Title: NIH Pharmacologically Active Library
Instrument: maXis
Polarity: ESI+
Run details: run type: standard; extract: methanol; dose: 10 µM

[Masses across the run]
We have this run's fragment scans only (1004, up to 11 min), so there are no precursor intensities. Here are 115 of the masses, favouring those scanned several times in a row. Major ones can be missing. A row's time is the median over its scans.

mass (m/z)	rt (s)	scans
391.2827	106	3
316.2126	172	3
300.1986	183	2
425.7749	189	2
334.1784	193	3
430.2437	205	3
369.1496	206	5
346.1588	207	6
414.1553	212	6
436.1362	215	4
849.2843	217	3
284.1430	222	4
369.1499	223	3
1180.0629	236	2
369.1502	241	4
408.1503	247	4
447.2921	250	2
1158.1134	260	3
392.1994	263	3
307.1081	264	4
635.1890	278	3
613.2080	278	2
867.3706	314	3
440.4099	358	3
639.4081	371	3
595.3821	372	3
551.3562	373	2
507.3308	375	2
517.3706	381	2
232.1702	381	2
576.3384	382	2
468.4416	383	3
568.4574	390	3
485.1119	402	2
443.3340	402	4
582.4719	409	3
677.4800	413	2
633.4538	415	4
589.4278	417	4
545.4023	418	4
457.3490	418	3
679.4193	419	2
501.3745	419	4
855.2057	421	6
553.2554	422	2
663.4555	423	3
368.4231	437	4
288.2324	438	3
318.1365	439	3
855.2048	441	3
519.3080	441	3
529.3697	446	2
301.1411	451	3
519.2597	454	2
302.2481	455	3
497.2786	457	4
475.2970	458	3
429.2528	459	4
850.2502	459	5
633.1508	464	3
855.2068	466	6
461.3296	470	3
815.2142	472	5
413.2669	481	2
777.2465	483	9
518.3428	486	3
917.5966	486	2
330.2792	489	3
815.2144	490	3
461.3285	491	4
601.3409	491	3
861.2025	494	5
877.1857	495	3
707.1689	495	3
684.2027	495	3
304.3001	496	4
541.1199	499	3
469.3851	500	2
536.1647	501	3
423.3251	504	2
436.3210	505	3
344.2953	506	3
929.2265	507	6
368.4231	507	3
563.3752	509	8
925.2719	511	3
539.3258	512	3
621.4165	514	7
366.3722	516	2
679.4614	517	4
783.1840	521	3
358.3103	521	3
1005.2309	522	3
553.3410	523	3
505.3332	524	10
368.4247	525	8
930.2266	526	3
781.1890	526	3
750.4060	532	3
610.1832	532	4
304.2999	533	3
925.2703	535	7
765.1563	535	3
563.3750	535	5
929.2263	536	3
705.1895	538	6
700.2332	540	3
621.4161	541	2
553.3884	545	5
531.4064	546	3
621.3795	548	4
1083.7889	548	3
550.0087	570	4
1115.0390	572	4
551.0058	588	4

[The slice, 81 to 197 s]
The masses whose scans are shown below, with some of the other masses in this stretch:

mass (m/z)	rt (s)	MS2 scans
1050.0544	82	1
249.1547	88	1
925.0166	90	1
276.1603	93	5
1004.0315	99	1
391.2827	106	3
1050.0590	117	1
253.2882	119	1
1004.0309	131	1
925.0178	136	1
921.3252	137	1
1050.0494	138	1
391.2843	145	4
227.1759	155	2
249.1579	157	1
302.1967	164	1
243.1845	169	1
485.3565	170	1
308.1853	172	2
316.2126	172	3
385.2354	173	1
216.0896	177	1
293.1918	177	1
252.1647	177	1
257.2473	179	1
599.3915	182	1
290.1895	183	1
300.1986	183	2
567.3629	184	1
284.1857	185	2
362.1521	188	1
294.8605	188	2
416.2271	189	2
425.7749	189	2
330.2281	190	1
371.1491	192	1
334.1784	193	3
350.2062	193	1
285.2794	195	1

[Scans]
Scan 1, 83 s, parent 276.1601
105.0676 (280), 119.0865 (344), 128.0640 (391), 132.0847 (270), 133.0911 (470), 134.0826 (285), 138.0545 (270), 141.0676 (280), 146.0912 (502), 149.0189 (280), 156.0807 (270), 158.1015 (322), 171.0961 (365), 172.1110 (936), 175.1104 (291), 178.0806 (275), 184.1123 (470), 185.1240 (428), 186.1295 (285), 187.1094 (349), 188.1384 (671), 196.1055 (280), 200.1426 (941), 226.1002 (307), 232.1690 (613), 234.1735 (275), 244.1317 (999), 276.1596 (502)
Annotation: Tentative composition C16H22NO3+. Estimated probability 0.82.
Assigned peaks: m/z 276.1596 precursor; m/z 244.1317 C15H18NO2+ (CH4O lost); m/z 232.1690 C15H22NO+ (CO2 lost); m/z 200.1426 C14H18N+ (C2H4O3 lost); m/z 187.1094 C13H15O+ (C3H7NO2 lost); m/z 184.1123 C13H14N+ (C3H8O3 lost); m/z 175.1104 C12H15O+ (C4H7NO2 lost); m/z 172.1110 C12H14N+ (C4H8O3 lost); m/z 156.0807 C11H10N+ (C5H12O3 lost); m/z 141.0676 C11H9+ (C5H13NO3 lost); m/z 138.0545 C7H8NO2+ (C9H14O lost); m/z 134.0826 C5H12NO3+ (C11H10 lost); m/z 119.0865 C9H11+ (C7H11NO3 lost)

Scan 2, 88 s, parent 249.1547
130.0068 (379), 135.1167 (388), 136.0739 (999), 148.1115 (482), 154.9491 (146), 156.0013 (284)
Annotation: Tentative composition C14H22N2P+. A better scan would help confirm this. Much of the strong signal is not assigned to this ion.

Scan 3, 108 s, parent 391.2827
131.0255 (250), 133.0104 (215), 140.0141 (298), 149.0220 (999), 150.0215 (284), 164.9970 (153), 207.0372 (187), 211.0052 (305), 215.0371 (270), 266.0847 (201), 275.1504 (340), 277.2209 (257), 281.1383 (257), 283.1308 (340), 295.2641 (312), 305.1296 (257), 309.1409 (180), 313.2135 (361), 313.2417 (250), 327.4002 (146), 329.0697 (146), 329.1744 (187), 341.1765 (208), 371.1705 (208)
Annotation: Tentative composition C24H39O4+. A better scan would help confirm this. Much of the strong signal is not assigned to this ion.

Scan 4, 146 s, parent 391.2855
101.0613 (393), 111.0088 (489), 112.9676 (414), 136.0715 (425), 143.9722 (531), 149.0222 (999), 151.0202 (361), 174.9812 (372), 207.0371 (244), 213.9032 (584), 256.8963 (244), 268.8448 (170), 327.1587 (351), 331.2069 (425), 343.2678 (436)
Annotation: Tentative composition C24H39O4+. A better scan would help confirm this. Much of the strong signal is not assigned to this ion.

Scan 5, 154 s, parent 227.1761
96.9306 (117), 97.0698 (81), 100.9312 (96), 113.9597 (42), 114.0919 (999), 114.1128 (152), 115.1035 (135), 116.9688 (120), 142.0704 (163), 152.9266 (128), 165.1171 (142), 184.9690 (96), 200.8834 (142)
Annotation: Ion formula C12H23N2O2+; adduct and structure open. A better scan would help confirm this. Much of the strong signal is not assigned to this ion.

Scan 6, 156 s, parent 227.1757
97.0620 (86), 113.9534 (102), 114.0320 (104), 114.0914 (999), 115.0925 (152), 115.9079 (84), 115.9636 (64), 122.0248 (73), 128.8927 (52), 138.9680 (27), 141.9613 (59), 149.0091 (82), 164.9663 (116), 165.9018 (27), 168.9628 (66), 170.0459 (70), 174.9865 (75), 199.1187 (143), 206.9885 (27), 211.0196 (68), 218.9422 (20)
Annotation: Ion formula C12H23N2O2+; adduct and structure open. A better scan would help confirm this. Estimated probability 0.93.
Assigned peaks: m/z 114.0914 C6H12NO+ (C6H11NO lost)

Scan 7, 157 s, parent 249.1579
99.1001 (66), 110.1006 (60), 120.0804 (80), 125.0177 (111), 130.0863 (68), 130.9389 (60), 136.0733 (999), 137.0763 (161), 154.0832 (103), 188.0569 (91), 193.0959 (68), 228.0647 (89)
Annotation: Tentative composition C12H22N2NaO2+. Estimated probability 0.73.
Assigned peaks: m/z 193.0959 C8H14N2NaO2+ (C4H8 lost); m/z 154.0832 C6H13NNaO2+ (C6H9N lost); m/z 136.0733 C6H11NNaO+ (C6H11NO lost); m/z 130.0863 C6H12NO2+ (C6H10NNa lost); m/z 120.0804 C8H10N+

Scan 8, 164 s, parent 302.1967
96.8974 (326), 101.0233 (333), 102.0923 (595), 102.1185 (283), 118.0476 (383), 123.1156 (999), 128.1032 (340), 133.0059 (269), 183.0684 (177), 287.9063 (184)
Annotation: Tentative composition C15H28NO5+. Much of the strong signal is not assigned to this ion.

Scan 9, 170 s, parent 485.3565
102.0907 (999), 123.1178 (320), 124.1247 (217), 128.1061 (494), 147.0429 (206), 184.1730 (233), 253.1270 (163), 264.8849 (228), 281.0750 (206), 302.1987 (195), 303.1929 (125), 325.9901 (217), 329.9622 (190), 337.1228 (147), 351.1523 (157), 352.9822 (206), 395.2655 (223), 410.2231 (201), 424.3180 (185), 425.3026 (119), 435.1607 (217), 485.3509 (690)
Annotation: Tentatively CC1(C)CC(OC(=O)CCC(=O)OC2CC(C)(C)N(CCO)C(C)(C)C2)CC(C)(C)N1CCO (C26H48N2O6, [M+H]+). A better scan would help confirm this. Estimated probability 0.58.
Assigned peaks: m/z 425.3026 C23H41N2O5+ (C3H8O lost); m/z 303.1929 C14H27N2O5+ (C12H22O lost); m/z 302.1987 C15H28NO5+ (C11H21NO lost); m/z 147.0429 C9H7O2+; m/z 128.1061 C7H14NO+; m/z 123.1178 C9H15+; m/z 102.0907 C5H12NO+
Candidates for C26H48N2O6 [M+H]+, with the chance of each: CC1(C)CC(OC(=O)CCC(=O)OC2CC(C)(C)N(CCO)C(C)(C)C2)CC(C)(C)N1CCO (58%); CCON1C(C)(C)CC(OC(=O)CCC(=O)OC2CC(C)(C)N(OCC)C(C)(C)C2)CC1(C)C (3%); not listed (39%)

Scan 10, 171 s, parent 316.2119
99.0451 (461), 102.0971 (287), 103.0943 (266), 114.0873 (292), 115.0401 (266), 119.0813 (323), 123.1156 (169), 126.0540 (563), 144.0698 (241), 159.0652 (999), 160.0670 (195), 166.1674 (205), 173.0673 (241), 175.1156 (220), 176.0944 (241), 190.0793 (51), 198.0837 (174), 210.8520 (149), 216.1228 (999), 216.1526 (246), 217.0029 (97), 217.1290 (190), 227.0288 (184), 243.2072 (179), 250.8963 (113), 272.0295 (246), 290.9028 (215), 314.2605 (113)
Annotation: Tentative composition C16H30NO5+. Estimated probability 0.58.
Assigned peaks: m/z 216.1228 C10H18NO4+ (C6H12O lost); m/z 159.0652 C7H11O4+ (C9H19NO lost); m/z 126.0540 C6H8NO2+ (C10H22O3 lost); m/z 123.1156 C9H15+ (C7H15NO5 lost); m/z 115.0401 C5H7O3+; m/z 99.0451 C5H7O2+
Candidates for C16H29NO5 [M+H]+, with the chance of each: COC(=O)CCC(=O)OCCN1C(C)(C)CC(O)CC1(C)C (14%); COC(=O)CCC(=O)OCCN1C(C)(C)CCC(O)C1(C)C (6%); not listed (80%)

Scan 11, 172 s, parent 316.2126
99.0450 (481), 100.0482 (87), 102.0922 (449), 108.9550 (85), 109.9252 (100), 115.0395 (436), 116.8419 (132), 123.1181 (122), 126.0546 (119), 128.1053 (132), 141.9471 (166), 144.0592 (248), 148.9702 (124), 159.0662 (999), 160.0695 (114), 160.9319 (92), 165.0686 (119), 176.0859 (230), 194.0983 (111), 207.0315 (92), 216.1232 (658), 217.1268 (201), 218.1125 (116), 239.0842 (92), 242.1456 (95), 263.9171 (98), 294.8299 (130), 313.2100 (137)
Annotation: Tentative composition C16H30NO5+. Estimated probability 0.61.
Assigned peaks: m/z 216.1232 C10H18NO4+ (C6H12O lost); m/z 165.0686 C13H9+; m/z 159.0662 C7H11O4+ (C9H19NO lost); m/z 128.1053 C7H14NO+ (C9H16O4 lost); m/z 126.0546 C6H8NO2+ (C10H22O3 lost); m/z 123.1181 C9H15+ (C7H15NO5 lost); m/z 115.0395 C5H7O3+; m/z 102.0922 C5H12NO+; m/z 99.0450 C5H7O2+
Candidates, with the chance of each: COC(=O)CCC(=O)OCCN1C(C)(C)CC(O)CC1(C)C as [M+H]+ (38%); CCC=CC[N+](C)(CCOC)CCOC(=O)CCC(=O)OC as [M]+ (10%); COC(=O)CCC(=O)OCCN1C(C)(C)CCC(O)C1(C)C as [M+H]+ (4%); C=C(CC(=O)OC)OOCCN1C(C)(C)CC(O)CC1(C)C as [M+H]+ (4%); not listed (44%)

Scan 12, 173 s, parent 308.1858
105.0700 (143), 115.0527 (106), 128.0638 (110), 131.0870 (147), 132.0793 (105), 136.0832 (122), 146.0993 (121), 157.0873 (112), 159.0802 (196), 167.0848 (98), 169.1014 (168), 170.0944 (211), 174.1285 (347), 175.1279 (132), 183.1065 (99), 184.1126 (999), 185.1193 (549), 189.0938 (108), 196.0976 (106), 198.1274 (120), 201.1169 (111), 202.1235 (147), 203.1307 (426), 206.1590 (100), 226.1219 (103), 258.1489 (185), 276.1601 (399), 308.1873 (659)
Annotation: Tentative composition C17H26NO4+. Estimated probability 0.60.
Assigned peaks: m/z 308.1873 precursor; m/z 276.1601 C16H22NO3+ (CH4O lost); m/z 258.1489 C16H20NO2+; m/z 226.1219 C15H16NO+; m/z 202.1235 C13H16NO+ (C4H10O3 lost); m/z 198.1274 C14H16N+; m/z 196.0976 C10H14NO3+ (C7H12O lost); m/z 174.1285 C12H16N+ (C5H10O4 lost); m/z 169.1014 C13H13+; m/z 167.0848 C13H11+; m/z 159.0802 C11H11O+ (C6H15NO3 lost); m/z 132.0793 C9H10N+ (C8H16O4 lost); m/z 131.0870 C10H11+ (C7H15NO4 lost); m/z 115.0527 C9H7+ (C8H19NO4 lost); m/z 105.0700 C8H9+

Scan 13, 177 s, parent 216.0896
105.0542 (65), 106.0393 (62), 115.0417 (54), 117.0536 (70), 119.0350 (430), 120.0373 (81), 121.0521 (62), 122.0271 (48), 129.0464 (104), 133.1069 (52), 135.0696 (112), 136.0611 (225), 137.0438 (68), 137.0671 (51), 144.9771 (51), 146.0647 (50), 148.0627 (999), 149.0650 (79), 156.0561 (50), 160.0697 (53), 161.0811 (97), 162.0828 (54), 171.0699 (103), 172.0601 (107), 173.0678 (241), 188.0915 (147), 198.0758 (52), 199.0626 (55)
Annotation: Tentatively kinetin, c1coc(CNc2[nH]cnc3ncnc2-3)c1 (C10H9N5O, [M+H]+). Estimated probability 0.61. Likely class: Imidazopyrimidines.
Assigned peaks: m/z 199.0626 C10H7N4O+ (NH3 lost); m/z 198.0758 C10H8N5+ (H2O lost); m/z 188.0915 C9H10N5+ (CO lost); m/z 172.0601 C8H6N5+ (C2H4O lost); m/z 161.0811 C8H9N4+ (C2HNO lost); m/z 156.0561 C9H6N3+ (CH4N2O lost); m/z 137.0438 C5H5N4O+ (C5H5N lost); m/z 136.0611 C5H6N5+ (C5H4O lost); m/z 119.0350 C5H3N4+ (C5H7NO lost); m/z 106.0393 C5H4N3+ (C5H6N2O lost)
Candidates for C10H9N5O [M+H]+, with the chance of each: kinetin, c1coc(CNc2[nH]cnc3ncnc2-3)c1 (61%); not listed (39%)

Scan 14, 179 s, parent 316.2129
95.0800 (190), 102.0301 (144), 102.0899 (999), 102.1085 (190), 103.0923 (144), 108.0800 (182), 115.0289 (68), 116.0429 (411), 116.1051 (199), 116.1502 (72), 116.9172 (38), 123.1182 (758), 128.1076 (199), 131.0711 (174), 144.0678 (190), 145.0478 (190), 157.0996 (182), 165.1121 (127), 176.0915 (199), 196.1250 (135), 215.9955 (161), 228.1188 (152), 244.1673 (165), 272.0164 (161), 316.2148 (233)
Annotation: Tentative composition C16H30NO5+. A better scan would help confirm this. Estimated probability 0.87.
Assigned peaks: m/z 244.1673 C16H22NO+; m/z 176.0915 C7H14NO4+ (C9H16O lost); m/z 165.1121 C7H17O4+ (C9H13NO lost); m/z 157.0996 C12H13+; m/z 145.0478 C6H9O4+ (C10H21NO lost); m/z 131.0711 C6H11O3+ (C10H19NO2 lost); m/z 128.1076 C7H14NO+ (C9H16O4 lost); m/z 123.1182 C9H15+ (C7H15NO5 lost); m/z 116.1051 C6H14NO+; m/z 108.0800 C7H10N+; m/z 102.0899 C5H12NO+

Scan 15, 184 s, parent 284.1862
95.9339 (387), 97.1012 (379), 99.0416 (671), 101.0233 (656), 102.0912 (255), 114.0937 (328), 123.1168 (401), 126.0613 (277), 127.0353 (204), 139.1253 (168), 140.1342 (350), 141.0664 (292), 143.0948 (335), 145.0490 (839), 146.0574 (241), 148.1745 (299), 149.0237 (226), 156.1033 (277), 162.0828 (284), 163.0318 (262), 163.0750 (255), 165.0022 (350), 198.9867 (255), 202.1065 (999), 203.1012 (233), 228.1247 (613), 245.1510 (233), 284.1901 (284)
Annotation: Tentative composition C15H26NO4+.

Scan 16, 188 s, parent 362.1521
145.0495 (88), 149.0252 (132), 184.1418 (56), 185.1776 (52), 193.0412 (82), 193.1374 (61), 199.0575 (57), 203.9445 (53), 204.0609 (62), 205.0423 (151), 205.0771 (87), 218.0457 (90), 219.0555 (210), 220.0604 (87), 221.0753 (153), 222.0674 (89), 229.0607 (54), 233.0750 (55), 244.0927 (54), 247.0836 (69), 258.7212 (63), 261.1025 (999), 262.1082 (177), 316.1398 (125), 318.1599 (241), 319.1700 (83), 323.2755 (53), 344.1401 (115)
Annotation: [M+H]+ of C18H20FN3O4, probably Levofloxacin, CC1COc2c(N3CCN(C)CC3)c(F)cc3c(=O)c(C(=O)O)cn1c23. Estimated probability 0.77. Likely class: Quinolines and derivatives.
Assigned peaks: m/z 344.1401 C18H19FN3O3+ (H2O lost); m/z 318.1599 C17H21FN3O2+ (CO2 lost); m/z 233.0750 C17H10F+; m/z 222.0674 C10H9FN3O2+ (C8H12O2 lost); m/z 221.0753 C16H10F+; m/z 219.0555 C11H8FN2O2+ (C7H13NO2 lost); m/z 218.0457 C11H8NO4+ (C7H13FN2 lost); m/z 205.0771 C11H10FN2O+ (C7H11NO3 lost); m/z 193.1374 C13H18F+ (C5H3N3O4 lost); m/z 149.0252 C5H6FO4+; m/z 145.0495 C6H9O4+
Candidates for C18H20FN3O4 [M+H]+, with the chance of each: Levofloxacin, CC1COc2c(N3CCN(C)CC3)c(F)cc3c(=O)c(C(=O)O)cn1c23 (77%); CC1COc2c(N3CCN(C)CC3)c(F)cn3c(=O)c(C(=O)O)cc1c23 (4%); CC1COc2c(F)c(N3CCN(C)CC3)cc3c(=O)c(C(=O)O)cn1c23 (4%); not listed (15%)

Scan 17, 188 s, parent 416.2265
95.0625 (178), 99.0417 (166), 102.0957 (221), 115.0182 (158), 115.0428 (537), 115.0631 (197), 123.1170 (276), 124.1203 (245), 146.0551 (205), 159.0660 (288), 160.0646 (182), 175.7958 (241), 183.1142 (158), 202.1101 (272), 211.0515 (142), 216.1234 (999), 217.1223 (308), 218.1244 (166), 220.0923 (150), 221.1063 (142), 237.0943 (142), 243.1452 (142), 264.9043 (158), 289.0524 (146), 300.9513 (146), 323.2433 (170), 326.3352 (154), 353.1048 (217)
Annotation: Likely formula C20H33NO8 ([M+H]+, ion C20H34NO8+). A better scan would help confirm this. Estimated probability 0.88.
Assigned peaks: m/z 237.0943 C9H17O7+ (C11H17NO lost); m/z 217.1223 C14H17O2+; m/z 216.1234 C10H18NO4+; m/z 183.1142 C14H15+; m/z 159.0660 C7H11O4+; m/z 123.1170 C9H15+
Candidates for C20H33NO8 [M+H]+, with the chance of each: COC(=O)CCC(=O)OCCN1C(C)(C)CC(OC(=O)CCC(=O)O)CC1(C)C (in silico) (14%); not listed (86%)

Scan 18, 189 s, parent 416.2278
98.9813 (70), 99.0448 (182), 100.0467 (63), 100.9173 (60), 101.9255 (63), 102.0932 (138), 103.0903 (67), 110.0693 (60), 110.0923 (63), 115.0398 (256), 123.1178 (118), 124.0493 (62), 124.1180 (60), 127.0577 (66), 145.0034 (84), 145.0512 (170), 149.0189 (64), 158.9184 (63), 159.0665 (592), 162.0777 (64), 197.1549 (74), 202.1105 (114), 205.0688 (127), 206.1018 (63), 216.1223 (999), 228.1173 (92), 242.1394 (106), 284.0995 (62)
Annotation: Likely formula C20H33NO8 ([M+H]+, ion C20H34NO8+). A better scan would help confirm this. Estimated probability 0.87.
Assigned peaks: m/z 242.1394 C12H20NO4+ (C8H14O4 lost); m/z 216.1223 C10H18NO4+; m/z 206.1018 C8H16NO5+; m/z 205.0688 C8H13O6+; m/z 197.1549 C12H21O2+; m/z 159.0665 C7H11O4+; m/z 123.1178 C9H15+; m/z 115.0398 C5H7O3+; m/z 99.0448 C5H7O2+
Candidates for C20H33NO8 [M+H]+, with the chance of each: COC(=O)CCC(=O)OCCN1C(C)(C)CC(OC(=O)CCC(=O)O)CC1(C)C (in silico) (14%); not listed (86%)

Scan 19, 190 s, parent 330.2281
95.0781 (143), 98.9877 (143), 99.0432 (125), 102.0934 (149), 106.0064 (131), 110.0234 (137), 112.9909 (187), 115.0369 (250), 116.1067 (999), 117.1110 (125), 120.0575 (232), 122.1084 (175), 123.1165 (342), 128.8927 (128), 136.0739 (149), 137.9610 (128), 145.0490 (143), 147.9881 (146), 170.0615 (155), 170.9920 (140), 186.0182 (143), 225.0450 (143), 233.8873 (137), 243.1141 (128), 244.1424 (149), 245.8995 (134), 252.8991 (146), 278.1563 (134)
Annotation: Ion formula C17H32NO5+; adduct and structure open. A better scan would help confirm this. Much of the strong signal is not assigned to this ion.

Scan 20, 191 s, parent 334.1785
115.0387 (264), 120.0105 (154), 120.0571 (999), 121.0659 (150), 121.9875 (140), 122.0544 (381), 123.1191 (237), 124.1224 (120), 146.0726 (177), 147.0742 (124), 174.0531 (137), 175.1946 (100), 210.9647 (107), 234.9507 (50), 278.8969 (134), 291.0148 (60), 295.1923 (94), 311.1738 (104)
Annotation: Tentatively Adiphenine, CCN(CC)CCOC(=O)C(c1ccccc1)c1ccccc1 (C20H25NO2, [M+Na]+). Another ion of the same compound would help confirm this. Estimated probability 0.54.
Assigned peaks: m/z 121.0659 C8H9O+

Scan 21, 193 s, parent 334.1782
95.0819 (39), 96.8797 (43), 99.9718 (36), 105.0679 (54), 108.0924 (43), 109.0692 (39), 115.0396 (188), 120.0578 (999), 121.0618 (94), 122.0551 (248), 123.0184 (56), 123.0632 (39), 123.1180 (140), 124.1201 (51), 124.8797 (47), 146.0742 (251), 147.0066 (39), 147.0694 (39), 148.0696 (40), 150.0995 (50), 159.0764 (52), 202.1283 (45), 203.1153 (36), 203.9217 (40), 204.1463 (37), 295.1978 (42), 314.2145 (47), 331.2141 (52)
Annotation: Tentatively Adiphenine, CCN(CC)CCOC(=O)C(c1ccccc1)c1ccccc1 (C20H25NO2, [M+Na]+). Another ion of the same compound would help confirm this. Estimated probability 0.55.
Assigned peaks: m/z 159.0764 C9H12NaO+ (C11H13NO lost); m/z 123.1180 C9H15+

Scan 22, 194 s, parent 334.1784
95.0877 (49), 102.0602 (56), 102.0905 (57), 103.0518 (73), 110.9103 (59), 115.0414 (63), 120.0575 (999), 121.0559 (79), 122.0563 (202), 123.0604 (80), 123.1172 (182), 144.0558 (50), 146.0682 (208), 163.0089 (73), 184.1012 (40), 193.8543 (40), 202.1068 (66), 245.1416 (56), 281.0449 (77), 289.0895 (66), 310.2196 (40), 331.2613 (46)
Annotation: Tentatively Adiphenine, CCN(CC)CCOC(=O)C(c1ccccc1)c1ccccc1 (C20H25NO2, [M+Na]+). Another ion of the same compound would help confirm this. Estimated probability 0.55.
Assigned peaks: m/z 123.1172 C9H15+; m/z 122.0563 C5H9NNaO+; m/z 102.0905 C5H12NO+

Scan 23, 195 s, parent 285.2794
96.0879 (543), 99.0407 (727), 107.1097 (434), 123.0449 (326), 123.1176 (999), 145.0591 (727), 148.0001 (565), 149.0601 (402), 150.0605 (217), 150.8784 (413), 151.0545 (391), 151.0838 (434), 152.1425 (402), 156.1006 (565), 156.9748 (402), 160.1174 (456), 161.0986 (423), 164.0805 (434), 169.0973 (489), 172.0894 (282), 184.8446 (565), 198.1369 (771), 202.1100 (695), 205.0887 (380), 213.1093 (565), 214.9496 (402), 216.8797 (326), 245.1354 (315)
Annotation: Tentative composition C18H37O2+. Much of the strong signal is not assigned to this ion.

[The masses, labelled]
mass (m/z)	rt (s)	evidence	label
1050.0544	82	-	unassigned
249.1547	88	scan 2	tentatively C14H22N2P+ (the spectrum may be mixed)
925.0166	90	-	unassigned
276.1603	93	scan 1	tentatively C16H22NO3+
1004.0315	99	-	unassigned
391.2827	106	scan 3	tentatively C24H39O4+ (the spectrum may be mixed)
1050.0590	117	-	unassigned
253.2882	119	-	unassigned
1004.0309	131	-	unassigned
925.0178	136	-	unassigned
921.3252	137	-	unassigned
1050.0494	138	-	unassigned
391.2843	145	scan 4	tentatively C24H39O4+ (the spectrum may be mixed)
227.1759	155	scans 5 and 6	probably C12H23N2O2+ (the spectrum may be mixed)
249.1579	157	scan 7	tentatively C12H22N2NaO2+
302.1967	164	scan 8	tentatively C15H28NO5+ (the spectrum may be mixed)
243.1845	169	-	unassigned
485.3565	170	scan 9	tentatively CC1(C)CC(OC(=O)CCC(=O)OC2CC(C)(C)N(CCO)C(C)(C)C2)CC(C)(C)N1CCO, C26H48N2O6 [M+H]+, usually a lab contaminant
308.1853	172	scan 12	tentatively C17H26NO4+
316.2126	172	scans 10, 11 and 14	tentatively C16H30NO5+
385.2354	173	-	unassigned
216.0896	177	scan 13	tentatively kinetin, C10H9N5O [M+H]+
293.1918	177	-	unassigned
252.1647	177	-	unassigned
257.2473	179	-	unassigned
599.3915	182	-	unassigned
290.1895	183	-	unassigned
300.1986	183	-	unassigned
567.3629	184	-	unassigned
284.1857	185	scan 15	tentatively C15H26NO4+
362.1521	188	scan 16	likely Levofloxacin, C18H20FN3O4 [M+H]+
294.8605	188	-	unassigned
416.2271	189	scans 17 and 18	probably C20H33NO8 [M+H]+
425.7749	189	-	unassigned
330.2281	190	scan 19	probably C17H32NO5+ (the spectrum may be mixed)
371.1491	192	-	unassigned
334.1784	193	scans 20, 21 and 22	tentatively Adiphenine, C20H25NO2 [M+Na]+
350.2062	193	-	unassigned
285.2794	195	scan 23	tentatively C18H37O2+ (the spectrum may be mixed)